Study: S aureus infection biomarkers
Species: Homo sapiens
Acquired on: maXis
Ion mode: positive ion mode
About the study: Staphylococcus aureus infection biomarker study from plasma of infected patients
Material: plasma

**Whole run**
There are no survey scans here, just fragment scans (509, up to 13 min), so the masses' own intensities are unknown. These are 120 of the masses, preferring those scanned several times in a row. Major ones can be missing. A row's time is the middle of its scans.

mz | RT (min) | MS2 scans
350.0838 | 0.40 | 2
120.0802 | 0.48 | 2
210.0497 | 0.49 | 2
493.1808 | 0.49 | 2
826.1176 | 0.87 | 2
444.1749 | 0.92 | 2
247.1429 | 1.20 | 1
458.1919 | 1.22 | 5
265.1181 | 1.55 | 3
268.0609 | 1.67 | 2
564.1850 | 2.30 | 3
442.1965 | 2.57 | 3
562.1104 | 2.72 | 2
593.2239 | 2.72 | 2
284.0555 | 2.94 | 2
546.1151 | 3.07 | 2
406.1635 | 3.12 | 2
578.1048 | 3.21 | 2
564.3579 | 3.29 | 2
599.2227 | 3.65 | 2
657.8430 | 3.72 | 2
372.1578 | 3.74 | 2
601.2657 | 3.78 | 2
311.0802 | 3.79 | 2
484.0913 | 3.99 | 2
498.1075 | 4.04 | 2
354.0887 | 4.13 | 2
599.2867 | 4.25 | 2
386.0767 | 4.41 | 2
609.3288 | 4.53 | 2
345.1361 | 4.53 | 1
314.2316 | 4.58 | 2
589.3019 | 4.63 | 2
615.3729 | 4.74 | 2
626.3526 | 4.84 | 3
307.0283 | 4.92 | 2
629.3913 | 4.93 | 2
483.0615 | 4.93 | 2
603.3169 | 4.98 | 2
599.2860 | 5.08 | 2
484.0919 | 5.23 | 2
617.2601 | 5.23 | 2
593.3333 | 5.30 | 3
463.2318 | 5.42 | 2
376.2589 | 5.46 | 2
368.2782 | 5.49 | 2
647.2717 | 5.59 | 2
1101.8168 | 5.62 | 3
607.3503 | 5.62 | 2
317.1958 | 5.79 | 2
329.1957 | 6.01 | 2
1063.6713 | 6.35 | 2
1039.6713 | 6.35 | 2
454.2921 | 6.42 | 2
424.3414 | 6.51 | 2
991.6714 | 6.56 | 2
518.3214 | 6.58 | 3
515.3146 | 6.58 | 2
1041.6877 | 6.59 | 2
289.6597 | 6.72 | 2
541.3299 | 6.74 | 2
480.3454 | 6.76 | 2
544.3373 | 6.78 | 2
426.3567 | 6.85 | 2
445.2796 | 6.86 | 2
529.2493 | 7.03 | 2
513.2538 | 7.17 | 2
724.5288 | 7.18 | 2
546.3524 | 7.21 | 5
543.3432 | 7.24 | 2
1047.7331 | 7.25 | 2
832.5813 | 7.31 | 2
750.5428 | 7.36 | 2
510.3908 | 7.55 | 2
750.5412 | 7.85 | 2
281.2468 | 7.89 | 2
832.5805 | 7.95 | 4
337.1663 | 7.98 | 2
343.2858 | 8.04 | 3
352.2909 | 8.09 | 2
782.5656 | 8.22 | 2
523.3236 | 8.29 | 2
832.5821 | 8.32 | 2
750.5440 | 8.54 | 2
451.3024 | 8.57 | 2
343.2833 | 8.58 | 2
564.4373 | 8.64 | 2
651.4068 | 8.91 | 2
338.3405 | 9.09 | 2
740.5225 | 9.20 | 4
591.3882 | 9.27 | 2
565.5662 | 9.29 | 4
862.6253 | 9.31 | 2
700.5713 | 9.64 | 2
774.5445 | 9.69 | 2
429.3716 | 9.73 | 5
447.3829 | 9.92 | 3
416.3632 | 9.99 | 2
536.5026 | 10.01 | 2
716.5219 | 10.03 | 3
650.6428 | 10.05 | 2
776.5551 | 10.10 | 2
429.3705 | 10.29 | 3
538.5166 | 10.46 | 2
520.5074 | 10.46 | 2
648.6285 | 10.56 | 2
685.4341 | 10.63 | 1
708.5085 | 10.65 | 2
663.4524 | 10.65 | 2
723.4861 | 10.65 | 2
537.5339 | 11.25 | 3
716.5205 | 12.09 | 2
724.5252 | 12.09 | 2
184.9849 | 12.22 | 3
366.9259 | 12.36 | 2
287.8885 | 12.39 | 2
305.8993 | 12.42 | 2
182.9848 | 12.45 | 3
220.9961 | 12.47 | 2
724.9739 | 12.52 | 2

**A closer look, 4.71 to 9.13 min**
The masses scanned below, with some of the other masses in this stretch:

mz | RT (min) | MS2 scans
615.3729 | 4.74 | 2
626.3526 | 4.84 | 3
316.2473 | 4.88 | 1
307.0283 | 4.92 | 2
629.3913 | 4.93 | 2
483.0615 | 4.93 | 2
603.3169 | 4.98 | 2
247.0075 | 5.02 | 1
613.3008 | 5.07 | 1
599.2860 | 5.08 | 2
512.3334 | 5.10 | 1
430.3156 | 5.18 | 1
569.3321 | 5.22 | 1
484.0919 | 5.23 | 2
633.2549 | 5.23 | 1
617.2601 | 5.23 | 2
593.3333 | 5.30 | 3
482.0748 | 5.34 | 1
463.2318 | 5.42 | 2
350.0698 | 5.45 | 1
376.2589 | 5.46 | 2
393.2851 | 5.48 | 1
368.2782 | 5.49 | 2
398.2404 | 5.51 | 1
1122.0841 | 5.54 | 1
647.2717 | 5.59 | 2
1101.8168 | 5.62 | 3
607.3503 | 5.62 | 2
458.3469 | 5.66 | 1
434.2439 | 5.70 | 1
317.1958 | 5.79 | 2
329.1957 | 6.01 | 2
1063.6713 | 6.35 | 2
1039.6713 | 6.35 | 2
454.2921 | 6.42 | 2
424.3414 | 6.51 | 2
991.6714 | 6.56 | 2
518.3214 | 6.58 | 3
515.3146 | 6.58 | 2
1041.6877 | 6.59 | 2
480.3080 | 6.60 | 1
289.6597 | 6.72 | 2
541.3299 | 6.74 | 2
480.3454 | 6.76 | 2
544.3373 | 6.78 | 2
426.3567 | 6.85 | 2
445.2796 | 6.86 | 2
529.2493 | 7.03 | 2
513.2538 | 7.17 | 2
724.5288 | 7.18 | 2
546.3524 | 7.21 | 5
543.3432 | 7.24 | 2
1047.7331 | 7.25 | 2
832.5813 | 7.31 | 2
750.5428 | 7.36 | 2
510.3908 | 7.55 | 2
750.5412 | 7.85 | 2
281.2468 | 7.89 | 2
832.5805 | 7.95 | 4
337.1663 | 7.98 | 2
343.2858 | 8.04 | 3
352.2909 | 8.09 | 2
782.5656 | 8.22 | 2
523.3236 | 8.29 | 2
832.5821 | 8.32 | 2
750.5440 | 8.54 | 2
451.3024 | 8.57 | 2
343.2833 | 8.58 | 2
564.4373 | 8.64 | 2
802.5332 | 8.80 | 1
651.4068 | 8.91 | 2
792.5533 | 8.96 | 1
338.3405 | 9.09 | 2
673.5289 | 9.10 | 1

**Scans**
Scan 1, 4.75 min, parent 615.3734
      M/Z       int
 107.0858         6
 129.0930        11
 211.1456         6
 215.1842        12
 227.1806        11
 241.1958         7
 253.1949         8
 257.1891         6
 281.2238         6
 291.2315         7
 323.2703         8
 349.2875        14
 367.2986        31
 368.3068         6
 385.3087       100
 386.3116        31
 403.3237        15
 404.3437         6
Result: Ion formula C32H55O11+; adduct and structure open. This scan alone may not settle the call.

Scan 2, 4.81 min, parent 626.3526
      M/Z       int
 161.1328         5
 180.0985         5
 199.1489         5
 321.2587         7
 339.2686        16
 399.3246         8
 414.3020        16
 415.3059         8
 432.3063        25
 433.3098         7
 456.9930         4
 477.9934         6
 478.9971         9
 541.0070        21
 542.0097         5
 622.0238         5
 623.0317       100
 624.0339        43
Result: Ion formula C32H52NO11+; adduct and structure open. Much of the strong signal is not assigned to this ion.

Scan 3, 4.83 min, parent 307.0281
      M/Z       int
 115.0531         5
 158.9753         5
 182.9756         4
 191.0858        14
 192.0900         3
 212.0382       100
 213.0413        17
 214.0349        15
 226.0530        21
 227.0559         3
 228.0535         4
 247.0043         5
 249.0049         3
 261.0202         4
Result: Likely formula C16H12Cl2O2 ([M+H]+, ion C16H13Cl2O2+).
Peaks: 226.0530 C15H11Cl+•; 212.0382 C14H9Cl+•; 191.0858 C15H11+; 158.9753 C7H5Cl2+; 115.0531 C9H7+

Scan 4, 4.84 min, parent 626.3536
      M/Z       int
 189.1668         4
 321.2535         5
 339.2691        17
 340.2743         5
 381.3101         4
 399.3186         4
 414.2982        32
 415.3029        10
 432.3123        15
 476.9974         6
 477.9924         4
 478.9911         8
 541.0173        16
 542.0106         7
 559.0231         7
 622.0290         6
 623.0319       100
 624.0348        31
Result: Likely formula C32H51NO11 ([M+H]+, ion C32H52NO11+). Much of the strong signal is not assigned to this ion.

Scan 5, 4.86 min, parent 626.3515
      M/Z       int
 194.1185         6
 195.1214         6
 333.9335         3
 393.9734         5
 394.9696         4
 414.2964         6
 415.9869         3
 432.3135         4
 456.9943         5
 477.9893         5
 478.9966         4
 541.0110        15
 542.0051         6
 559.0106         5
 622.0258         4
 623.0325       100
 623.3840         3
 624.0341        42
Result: Ion formula C32H52NO11+; adduct and structure open. Much of the strong signal is not assigned to this ion.

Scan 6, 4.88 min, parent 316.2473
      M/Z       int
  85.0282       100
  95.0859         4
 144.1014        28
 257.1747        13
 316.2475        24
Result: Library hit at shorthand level: CAR 10:0 | C17H33NO4 | [M+H]+. Compound class: acylcarnitine.
Peaks: 316.2475 C17H34NO4+ precursor; 257.1747 C14H25O4+; 144.1014 C7H14NO2+; 95.0859 C7H11+; 85.0282 C4H5O2+

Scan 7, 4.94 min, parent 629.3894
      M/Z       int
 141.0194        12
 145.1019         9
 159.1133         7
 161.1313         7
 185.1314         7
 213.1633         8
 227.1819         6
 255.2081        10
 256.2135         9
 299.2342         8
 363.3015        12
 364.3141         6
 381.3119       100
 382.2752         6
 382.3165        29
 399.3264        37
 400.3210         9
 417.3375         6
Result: Ion formula C33H57O11+; adduct and structure open. This scan alone may not settle the call. Much of the strong signal is not assigned to this ion.

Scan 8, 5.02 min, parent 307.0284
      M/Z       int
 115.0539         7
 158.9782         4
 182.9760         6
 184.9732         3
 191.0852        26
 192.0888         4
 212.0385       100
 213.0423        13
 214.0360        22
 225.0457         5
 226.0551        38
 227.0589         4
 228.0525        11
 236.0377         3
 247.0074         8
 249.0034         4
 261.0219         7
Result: Likely formula C16H12Cl2O2 ([M+H]+, ion C16H13Cl2O2+).
Peaks: 261.0219 C15H11Cl2+; 247.0074 C14H9Cl2+; 225.0457 C15H10Cl+; 212.0385 C14H9Cl+•; 191.0852 C15H11+; 182.9760 C9H5Cl2+; 115.0539 C9H7+

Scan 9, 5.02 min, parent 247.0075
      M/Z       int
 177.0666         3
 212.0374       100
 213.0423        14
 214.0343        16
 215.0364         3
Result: Ion formula probably C14H9Cl2+.
Peaks: 212.0374 C14H9Cl+•

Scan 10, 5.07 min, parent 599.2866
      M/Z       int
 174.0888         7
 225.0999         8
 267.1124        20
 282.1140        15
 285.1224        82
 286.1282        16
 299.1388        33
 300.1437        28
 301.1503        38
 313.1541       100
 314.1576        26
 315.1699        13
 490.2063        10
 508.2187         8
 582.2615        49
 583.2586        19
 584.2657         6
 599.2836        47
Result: Tentatively C=CC1=C(C)C(=Cc2[nH]c(Cc3[nH]c(C=C4NC(=O)C(C)=C4C=C)c(C)c3CCC(=O)O)c(CCC(=O)OC)c2C)NC1=O or a related isomer (C34H38N4O6, [M+H]+). Class: Tetrapyrroles and derivatives.
Peaks: 599.2836 C34H39N4O6+ precursor; 490.2063 C28H30N2O6+•; 315.1699 C18H23N2O3+; 313.1541 C18H21N2O3+; 301.1503 C12H21N4O5+; 300.1437 C14H22NO6+; 299.1388 C17H19N2O3+; 285.1224 C16H17N2O3+; 282.1140 C20H14N2+•; 267.1124 C16H15N2O2+
Possible structures for C34H38N4O6 [M+H]+ (probability): C=CC1=C(C)C(=Cc2[nH]c(Cc3[nH]c(C=C4NC(=O)C(C)=C4C=C)c(C)c3CCC(=O)O)c(CCC(=O)OC)c2C)NC1=O, p=0.10; C=CC1=C(C)C(=O)NC1=Cc1[nH]c(Cc2[nH]c(C=C3NC(=O)C(C)=C3C=C)c(C)c2CCC(=O)OC)c(CCC(=O)O)c1C, p=0.04; something else, p=0.86

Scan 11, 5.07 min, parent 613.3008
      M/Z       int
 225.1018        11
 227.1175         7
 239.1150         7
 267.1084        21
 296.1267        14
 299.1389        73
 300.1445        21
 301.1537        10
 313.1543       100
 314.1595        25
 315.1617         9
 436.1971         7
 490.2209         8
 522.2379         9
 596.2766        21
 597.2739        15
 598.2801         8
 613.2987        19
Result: Likely formula C35H40N4O6 ([M+H]+, ion C35H41N4O6+). Class: Tetrapyrroles and derivatives.
Peaks: 613.2987 C35H41N4O6+ precursor; 596.2766 C35H38N3O6+; 522.2379 C32H32N3O4+; 490.2209 C29H32NO6+; 313.1543 C18H21N2O3+; 301.1537 C17H21N2O3+; 299.1389 C17H19N2O3+; 296.1267 C18H18NO3+; 267.1084 C11H15N4O4+; 227.1175 C14H15N2O+; 225.1018 C14H13N2O+
Possible structures for C35H40N4O6 [M+H]+ (probability): C=CC1=C(C)C(=Cc2[nH]c(Cc3[nH]c(C=C4NC(=O)C(C)=C4C=C)c(C)c3CCC(=O)OC)c(CCC(=O)OC)c2C)NC1=O, p=0.37; C=CC1=C(C)C(=O)NC1=Cc1[nH]c(Cc2[nH]c(C=C3NC(=O)C(C)=C3C=C)c(C)c2CCC(=O)OC)c(CCC(=O)OC)c1C, p=0.07; something else, p=0.56

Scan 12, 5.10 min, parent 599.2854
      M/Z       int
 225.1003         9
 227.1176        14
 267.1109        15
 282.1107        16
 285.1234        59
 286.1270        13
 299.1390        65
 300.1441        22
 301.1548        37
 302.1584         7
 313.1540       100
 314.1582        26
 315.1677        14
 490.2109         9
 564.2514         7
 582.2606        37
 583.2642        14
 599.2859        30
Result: Tentatively C=CC1=C(C)C(=Cc2[nH]c(Cc3[nH]c(C=C4NC(=O)C(C)=C4C=C)c(C)c3CCC(=O)O)c(CCC(=O)OC)c2C)NC1=O or a related isomer (C34H38N4O6, [M+H]+). Class: Tetrapyrroles and derivatives.
Peaks: 599.2859 C34H39N4O6+ precursor; 582.2606 C34H36N3O6+; 490.2109 C31H28N3O3+; 315.1677 C15H25NO6+•; 313.1540 C18H21N2O3+; 301.1548 C17H21N2O3+; 299.1390 C17H19N2O3+; 285.1234 C16H17N2O3+; 282.1107 C17H16NO3+; 267.1109 C16H15N2O2+; 227.1176 C14H15N2O+
Possible structures for C34H38N4O6 [M+H]+ (probability): C=CC1=C(C)C(=Cc2[nH]c(Cc3[nH]c(C=C4NC(=O)C(C)=C4C=C)c(C)c3CCC(=O)O)c(CCC(=O)OC)c2C)NC1=O, p=0.10; C=CC1=C(C)C(=O)NC1=Cc1[nH]c(Cc2[nH]c(C=C3NC(=O)C(C)=C3C=C)c(C)c2CCC(=O)OC)c(CCC(=O)O)c1C, p=0.04; something else, p=0.86

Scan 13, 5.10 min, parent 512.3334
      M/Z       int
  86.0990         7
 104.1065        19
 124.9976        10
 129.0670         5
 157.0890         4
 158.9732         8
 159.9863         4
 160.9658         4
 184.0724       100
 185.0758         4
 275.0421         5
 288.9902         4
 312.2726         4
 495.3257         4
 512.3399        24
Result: Tentatively the lipid LPC 16:0;O (C24H50NO8P, [M+H]+). This scan alone may not settle the call.
Peaks: 184.0724 C5H15NO4P+; 104.1065 C5H14NO+

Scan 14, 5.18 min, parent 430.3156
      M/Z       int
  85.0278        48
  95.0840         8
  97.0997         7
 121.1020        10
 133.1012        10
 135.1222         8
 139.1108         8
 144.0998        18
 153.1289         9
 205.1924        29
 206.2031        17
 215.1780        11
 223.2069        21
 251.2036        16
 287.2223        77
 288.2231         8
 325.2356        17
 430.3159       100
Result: Ion formula C23H44NO6+; adduct and structure open. This scan alone may not settle the call.

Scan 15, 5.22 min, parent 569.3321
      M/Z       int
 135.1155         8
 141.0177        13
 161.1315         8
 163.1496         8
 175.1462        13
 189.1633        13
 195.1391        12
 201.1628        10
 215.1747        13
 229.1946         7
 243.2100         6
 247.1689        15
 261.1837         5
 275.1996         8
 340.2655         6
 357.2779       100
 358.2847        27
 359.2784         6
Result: Likely CC(CCC(=O)O)C1CCC2C3C(O)CC4CC(OC5OC(C(=O)O)C(O)C(O)C5O)CCC4(C)C3CCC12C or a close isomer (C30H48O10, [M+H]+). Class: Steroids and steroid derivatives.
Peaks: 359.2784 C20H39O5+; 358.2847 C24H38O2+•; 357.2779 C24H37O2+; 275.1996 C18H27O2+; 261.1837 C17H25O2+; 247.1689 C16H23O2+; 243.2100 C18H27+; 229.1946 C17H25+; 201.1628 C15H21+; 189.1633 C14H21+; 161.1315 C12H17+; 141.0177 C6H5O4+; 135.1155 C10H15+

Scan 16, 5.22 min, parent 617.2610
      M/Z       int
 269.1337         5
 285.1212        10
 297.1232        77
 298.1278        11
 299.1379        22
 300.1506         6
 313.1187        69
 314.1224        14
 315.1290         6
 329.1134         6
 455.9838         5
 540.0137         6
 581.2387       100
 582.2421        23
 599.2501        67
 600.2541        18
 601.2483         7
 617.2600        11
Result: Ion formula probably C33H37N4O8+. This scan alone may not settle the call.
Peaks: 617.2600 C33H37N4O8+ precursor; 599.2501 C33H35N4O7+; 581.2387 C33H33N4O6+; 329.1134 C17H17N2O5+; 315.1290 C12H19N4O6+; 313.1187 C17H17N2O4+; 299.1379 C17H19N2O3+; 297.1232 C17H17N2O3+; 285.1212 C16H17N2O3+; 269.1337 C9H21N2O7+

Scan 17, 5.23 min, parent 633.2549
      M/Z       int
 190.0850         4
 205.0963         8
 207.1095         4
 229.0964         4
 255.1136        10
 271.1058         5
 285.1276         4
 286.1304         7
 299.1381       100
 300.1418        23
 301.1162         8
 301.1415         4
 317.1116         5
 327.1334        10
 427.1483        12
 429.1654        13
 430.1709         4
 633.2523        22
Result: Ion formula probably C33H37N4O9+.
Peaks: 633.2523 C33H37N4O9+ precursor; 429.1654 C22H25N2O7+; 427.1483 C22H23N2O7+; 327.1334 C18H19N2O4+; 317.1116 C16H17N2O5+; 301.1162 C16H17N2O4+; 299.1381 C17H19N2O3+; 271.1058 C15H15N2O3+; 229.0964 C13H13N2O2+; 205.0963 C11H13N2O2+; 190.0850 C11H12NO2+

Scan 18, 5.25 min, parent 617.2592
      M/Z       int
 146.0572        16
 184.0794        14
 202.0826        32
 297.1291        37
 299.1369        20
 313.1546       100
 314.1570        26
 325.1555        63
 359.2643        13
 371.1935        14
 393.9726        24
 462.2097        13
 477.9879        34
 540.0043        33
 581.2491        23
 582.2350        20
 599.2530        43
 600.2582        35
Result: Ion formula probably C33H37N4O8+. This scan alone may not settle the call.
Peaks: 600.2582 C33H36N4O7+•; 462.2097 C24H32NO8+; 325.1555 C22H19N3+•; 313.1546 C18H21N2O3+; 299.1369 C17H19N2O3+; 297.1291 C10H21N2O8+

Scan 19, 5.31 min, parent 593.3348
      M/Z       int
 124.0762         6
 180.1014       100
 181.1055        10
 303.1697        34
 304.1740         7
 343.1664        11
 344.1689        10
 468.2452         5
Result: [M+H]+ of C33H44N4O6; best candidate, uncertain: Urobilinogen, CCC1=C(C)C(Cc2[nH]c(Cc3[nH]c(CC4NC(=O)C(C)=C4CC)c(C)c3CCC(=O)O)c(CCC(=O)O)c2C)NC1=O. Class: Tetrapyrroles and derivatives.
Peaks: 303.1697 C17H23N2O3+; 180.1014 C10H14NO2+; 124.0762 C7H10NO+
Possible structures for C33H44N4O6 [M+H]+ (probability): Urobilinogen, CCC1=C(C)C(Cc2[nH]c(Cc3[nH]c(CC4NC(=O)C(C)=C4CC)c(C)c3CCC(=O)O)c(CCC(=O)O)c2C)NC1=O, p=0.69; CCC1=C(C)C(Cc2[nH]c(Cc3[nH]c(CC4NC(=O)C(CC)=C4C)c(C)c3CCC(=O)O)c(CCC(=O)O)c2C)NC1=O, p=0.06; something else, p=0.25

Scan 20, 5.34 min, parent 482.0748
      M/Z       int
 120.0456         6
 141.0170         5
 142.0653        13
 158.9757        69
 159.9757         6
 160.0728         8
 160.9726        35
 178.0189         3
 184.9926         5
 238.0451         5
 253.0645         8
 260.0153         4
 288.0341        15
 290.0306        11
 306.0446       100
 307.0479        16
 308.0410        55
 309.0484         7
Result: Losses from the precursor: C6H8O6 to 306.0446. By mass alone: 142.0653 C10H8N+.

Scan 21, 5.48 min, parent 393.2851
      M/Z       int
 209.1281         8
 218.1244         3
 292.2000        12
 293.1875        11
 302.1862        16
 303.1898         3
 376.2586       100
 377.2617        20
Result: [M+NH4]+ of C21H33N3O3; best candidate, uncertain: CC(C)(C)C(=O)Nc1cc(NC(=O)C(C)(C)C)cc(NC(=O)C(C)(C)C)c1. Class: Benzene and substituted derivatives.
Peaks: 376.2586 C21H34N3O3+; 302.1862 C19H26O3+•; 293.1875 C19H23N3+•; 292.2000 C16H26N3O2+; 209.1281 C11H17N2O2+
Possible structures for C21H33N3O3 [M+NH4]+ (probability): CC(C)(C)C(=O)Nc1cc(NC(=O)C(C)(C)C)cc(NC(=O)C(C)(C)C)c1, p=0.67; N-[3,5-bis(2-methylbutanoylamino)phenyl]-2-methylbutanamide, CCC(C)C(=O)Nc1cc(NC(=O)C(C)CC)cc(NC(=O)C(C)CC)c1, p=0.05; something else, p=0.28

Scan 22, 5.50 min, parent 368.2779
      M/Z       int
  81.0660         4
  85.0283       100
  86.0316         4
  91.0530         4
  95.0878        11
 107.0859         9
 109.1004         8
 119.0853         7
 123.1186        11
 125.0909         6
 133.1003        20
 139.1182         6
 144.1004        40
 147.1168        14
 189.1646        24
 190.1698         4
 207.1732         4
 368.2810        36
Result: Ion formula C21H38NO4+; adduct and structure open. Class: Fatty Acyls. This scan alone may not settle the call.
Peaks: 368.2810 C21H38NO4+ precursor; 207.1732 C14H23O+; 147.1168 C11H15+; 133.1003 C10H13+; 119.0853 C9H11+; 109.1004 C8H13+; 107.0859 C8H11+; 91.0530 C7H7+; 85.0283 C4H5O2+

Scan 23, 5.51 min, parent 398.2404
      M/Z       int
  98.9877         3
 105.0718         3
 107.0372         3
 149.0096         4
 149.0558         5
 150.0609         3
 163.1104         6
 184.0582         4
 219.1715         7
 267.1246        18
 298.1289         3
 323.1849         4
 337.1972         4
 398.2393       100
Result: Appears at about the same time as scan 21, and together they fit one molecule, C21H33N3O3, as [M+NH4]+ there and [M+Na]+ here. So this ion is probably C21H33N3NaO3+.

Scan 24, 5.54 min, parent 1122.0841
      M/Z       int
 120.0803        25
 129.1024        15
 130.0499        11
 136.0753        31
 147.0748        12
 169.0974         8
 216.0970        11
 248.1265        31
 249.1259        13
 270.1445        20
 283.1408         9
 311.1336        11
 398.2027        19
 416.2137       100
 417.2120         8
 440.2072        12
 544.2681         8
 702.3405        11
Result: By mass alone: 136.0753 C8H10NO+, 130.0499 C5H8NO3+, 129.1024 C6H13N2O+, 120.0803 C8H10N+. Often a marker: 136.0753 (tyrosine immonium), 120.0803 (phenylalanine immonium); isomers are possible.

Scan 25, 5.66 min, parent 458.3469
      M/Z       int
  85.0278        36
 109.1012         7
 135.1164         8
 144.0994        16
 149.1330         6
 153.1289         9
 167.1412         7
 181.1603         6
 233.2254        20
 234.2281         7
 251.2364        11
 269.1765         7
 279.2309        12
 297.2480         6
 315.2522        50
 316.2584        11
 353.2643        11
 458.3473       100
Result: Ion formula C25H48NO6+; adduct and structure open.
Peaks: 458.3473 C25H48NO6+ precursor; 315.2522 C18H35O4+; 279.2309 C18H31O2+; 251.2364 C17H31O+; 233.2254 C17H29+; 149.1330 C11H17+; 135.1164 C10H15+; 109.1012 C8H13+; 85.0278 C4H5O2+

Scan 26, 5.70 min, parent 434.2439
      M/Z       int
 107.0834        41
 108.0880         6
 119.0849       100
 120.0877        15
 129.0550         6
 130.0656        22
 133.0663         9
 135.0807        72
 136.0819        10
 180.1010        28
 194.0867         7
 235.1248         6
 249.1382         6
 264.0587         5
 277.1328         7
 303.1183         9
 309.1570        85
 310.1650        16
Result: By mass alone: 135.0807 C9H11O+, 130.0656 C9H8N+, 129.0550 C6H9O3+, 119.0849 C9H11+. Often a marker: 130.0656 (indole methylene); isomers are possible.

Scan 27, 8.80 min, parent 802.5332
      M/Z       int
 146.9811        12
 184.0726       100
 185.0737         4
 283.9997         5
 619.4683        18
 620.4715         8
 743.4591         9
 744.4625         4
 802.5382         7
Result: Ion formula C44H78NNaO8P+; adduct and structure open. Class: Glycerophospholipids.
Peaks: 802.5382 C44H78NNaO8P+ precursor; 743.4591 C41H69NaO8P+; 146.9811 C2H5NaO4P+

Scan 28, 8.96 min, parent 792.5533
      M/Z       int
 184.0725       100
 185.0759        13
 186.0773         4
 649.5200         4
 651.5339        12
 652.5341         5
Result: Ion formula C45H79NO8P+; adduct and structure open. Class: Glycerophospholipids.
Peaks: 651.5339 C43H71O4+; 184.0725 C5H15NO4P+

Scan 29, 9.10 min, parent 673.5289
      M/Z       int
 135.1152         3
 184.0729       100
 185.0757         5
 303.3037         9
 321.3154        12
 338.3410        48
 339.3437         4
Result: [M+H]+ of SM 32:2;O2, C37H73N2O6P (rule-based lipid annotation).
Peaks: 338.3410 C22H44NO+; 321.3154 C22H41O+; 303.3037 C22H39+; 184.0729 C5H15NO4P+

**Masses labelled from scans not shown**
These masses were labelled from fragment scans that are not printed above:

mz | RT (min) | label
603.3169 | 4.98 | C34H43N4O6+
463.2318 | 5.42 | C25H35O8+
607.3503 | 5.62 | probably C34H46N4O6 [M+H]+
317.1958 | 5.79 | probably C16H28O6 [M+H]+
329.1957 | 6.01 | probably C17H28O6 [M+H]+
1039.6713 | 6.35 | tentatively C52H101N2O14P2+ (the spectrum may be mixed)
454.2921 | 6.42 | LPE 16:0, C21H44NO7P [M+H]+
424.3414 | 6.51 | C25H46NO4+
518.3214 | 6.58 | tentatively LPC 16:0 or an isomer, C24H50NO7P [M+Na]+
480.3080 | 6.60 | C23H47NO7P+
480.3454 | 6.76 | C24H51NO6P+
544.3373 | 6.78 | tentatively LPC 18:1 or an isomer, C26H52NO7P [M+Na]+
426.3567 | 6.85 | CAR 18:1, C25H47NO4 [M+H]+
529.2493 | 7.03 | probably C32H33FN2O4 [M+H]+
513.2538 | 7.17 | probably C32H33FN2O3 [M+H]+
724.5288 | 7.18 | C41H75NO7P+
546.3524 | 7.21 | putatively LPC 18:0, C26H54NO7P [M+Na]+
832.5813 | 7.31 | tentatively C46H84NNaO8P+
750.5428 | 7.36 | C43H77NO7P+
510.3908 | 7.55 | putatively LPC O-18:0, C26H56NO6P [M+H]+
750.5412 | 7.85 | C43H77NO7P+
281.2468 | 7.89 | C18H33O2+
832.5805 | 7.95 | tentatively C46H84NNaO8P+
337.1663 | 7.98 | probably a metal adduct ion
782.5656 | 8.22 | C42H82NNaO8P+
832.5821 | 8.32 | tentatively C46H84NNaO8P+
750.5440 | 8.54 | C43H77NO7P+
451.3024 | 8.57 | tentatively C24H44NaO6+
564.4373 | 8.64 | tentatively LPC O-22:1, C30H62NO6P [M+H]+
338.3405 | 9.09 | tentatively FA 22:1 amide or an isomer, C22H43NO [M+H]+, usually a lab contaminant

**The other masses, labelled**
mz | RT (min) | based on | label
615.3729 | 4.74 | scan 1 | probably C32H55O11+
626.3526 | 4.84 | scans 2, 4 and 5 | probably C32H51NO11 [M+H]+ (the spectrum may be mixed)
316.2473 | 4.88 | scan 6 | putatively CAR 10:0, C17H33NO4 [M+H]+
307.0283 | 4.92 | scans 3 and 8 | probably C16H12Cl2O2 [M+H]+
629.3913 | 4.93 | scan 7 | probably C33H57O11+ (the spectrum may be mixed)
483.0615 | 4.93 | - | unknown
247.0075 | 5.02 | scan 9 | tentatively C14H9Cl2+
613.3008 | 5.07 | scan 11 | probably C35H40N4O6 [M+H]+
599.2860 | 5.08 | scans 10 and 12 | tentatively C=CC1=C(C)C(=Cc2[nH]c(Cc3[nH]c(C=C4NC(=O)C(C)=C4C=C)c(C)c3CCC(=O)O)c(CCC(=O)OC)c2C)NC1=O or an isomer, C34H38N4O6 [M+H]+
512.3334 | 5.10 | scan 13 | tentatively LPC 16:0;O, C24H50NO8P [M+H]+
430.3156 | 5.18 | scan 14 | probably C23H44NO6+
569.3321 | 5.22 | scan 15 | likely CC(CCC(=O)O)C1CCC2C3C(O)CC4CC(OC5OC(C(=O)O)C(O)C(O)C5O)CCC4(C)C3CCC12C or an isomer, C30H48O10 [M+H]+
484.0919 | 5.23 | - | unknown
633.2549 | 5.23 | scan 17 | tentatively C33H37N4O9+
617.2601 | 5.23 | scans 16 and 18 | tentatively C33H37N4O8+
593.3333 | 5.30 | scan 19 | tentatively Urobilinogen, C33H44N4O6 [M+H]+
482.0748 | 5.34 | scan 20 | unknown
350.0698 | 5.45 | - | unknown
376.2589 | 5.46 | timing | probably [M+H]+ of the molecule that gives 393.2851 (C21H33N3O3), usually a lab contaminant
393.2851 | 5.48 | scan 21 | tentatively CC(C)(C)C(=O)Nc1cc(NC(=O)C(C)(C)C)cc(NC(=O)C(C)(C)C)c1, C21H33N3O3 [M+NH4]+, usually a lab contaminant
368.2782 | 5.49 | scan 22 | probably C21H38NO4+
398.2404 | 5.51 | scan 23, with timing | probably [M+Na]+ of the molecule that gives 393.2851 (C21H33N3O3), usually a lab contaminant
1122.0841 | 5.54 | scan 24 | unknown
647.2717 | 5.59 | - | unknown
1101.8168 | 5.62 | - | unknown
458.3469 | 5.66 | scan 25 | C25H48NO6+
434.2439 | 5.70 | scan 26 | unknown
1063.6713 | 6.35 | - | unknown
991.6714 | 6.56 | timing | probably [2M+H]+ of the molecule that gives 518.3214 (tentatively LPC 16:0 or an isomer)
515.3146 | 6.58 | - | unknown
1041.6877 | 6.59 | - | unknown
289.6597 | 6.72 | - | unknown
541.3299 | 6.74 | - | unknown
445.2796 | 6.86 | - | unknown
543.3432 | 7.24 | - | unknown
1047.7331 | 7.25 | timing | probably [2M+H]+ of the molecule that gives 546.3524 (putatively LPC 18:0)
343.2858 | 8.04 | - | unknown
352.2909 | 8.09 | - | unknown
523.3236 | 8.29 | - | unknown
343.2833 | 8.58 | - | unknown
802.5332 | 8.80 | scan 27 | C44H78NNaO8P+
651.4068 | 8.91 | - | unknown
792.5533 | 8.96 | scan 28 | C45H79NO8P+
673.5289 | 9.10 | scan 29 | SM 32:2;O2, C37H73N2O6P [M+H]+

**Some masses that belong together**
- At 5.48 min, 3 masses probably come from one molecule, tentatively CC(C)(C)C(=O)Nc1cc(NC(=O)C(C)(C)C)cc(NC(=O)C(C)(C)C)c1 (C21H33N3O3), usually a lab contaminant: 393.2851 [M+NH4]+, 376.2589 [M+H]+ and 398.2404 [M+Na]+.
- At 6.58 min, 2 masses probably come from one molecule, tentatively LPC 16:0 or an isomer (C24H50NO7P): 518.3214 [M+Na]+ and 991.6714 [2M+H]+.
- At 7.21 min, 2 masses probably come from one molecule, putatively LPC 18:0 (C26H54NO7P): 546.3524 [M+Na]+ and 1047.7331 [2M+H]+.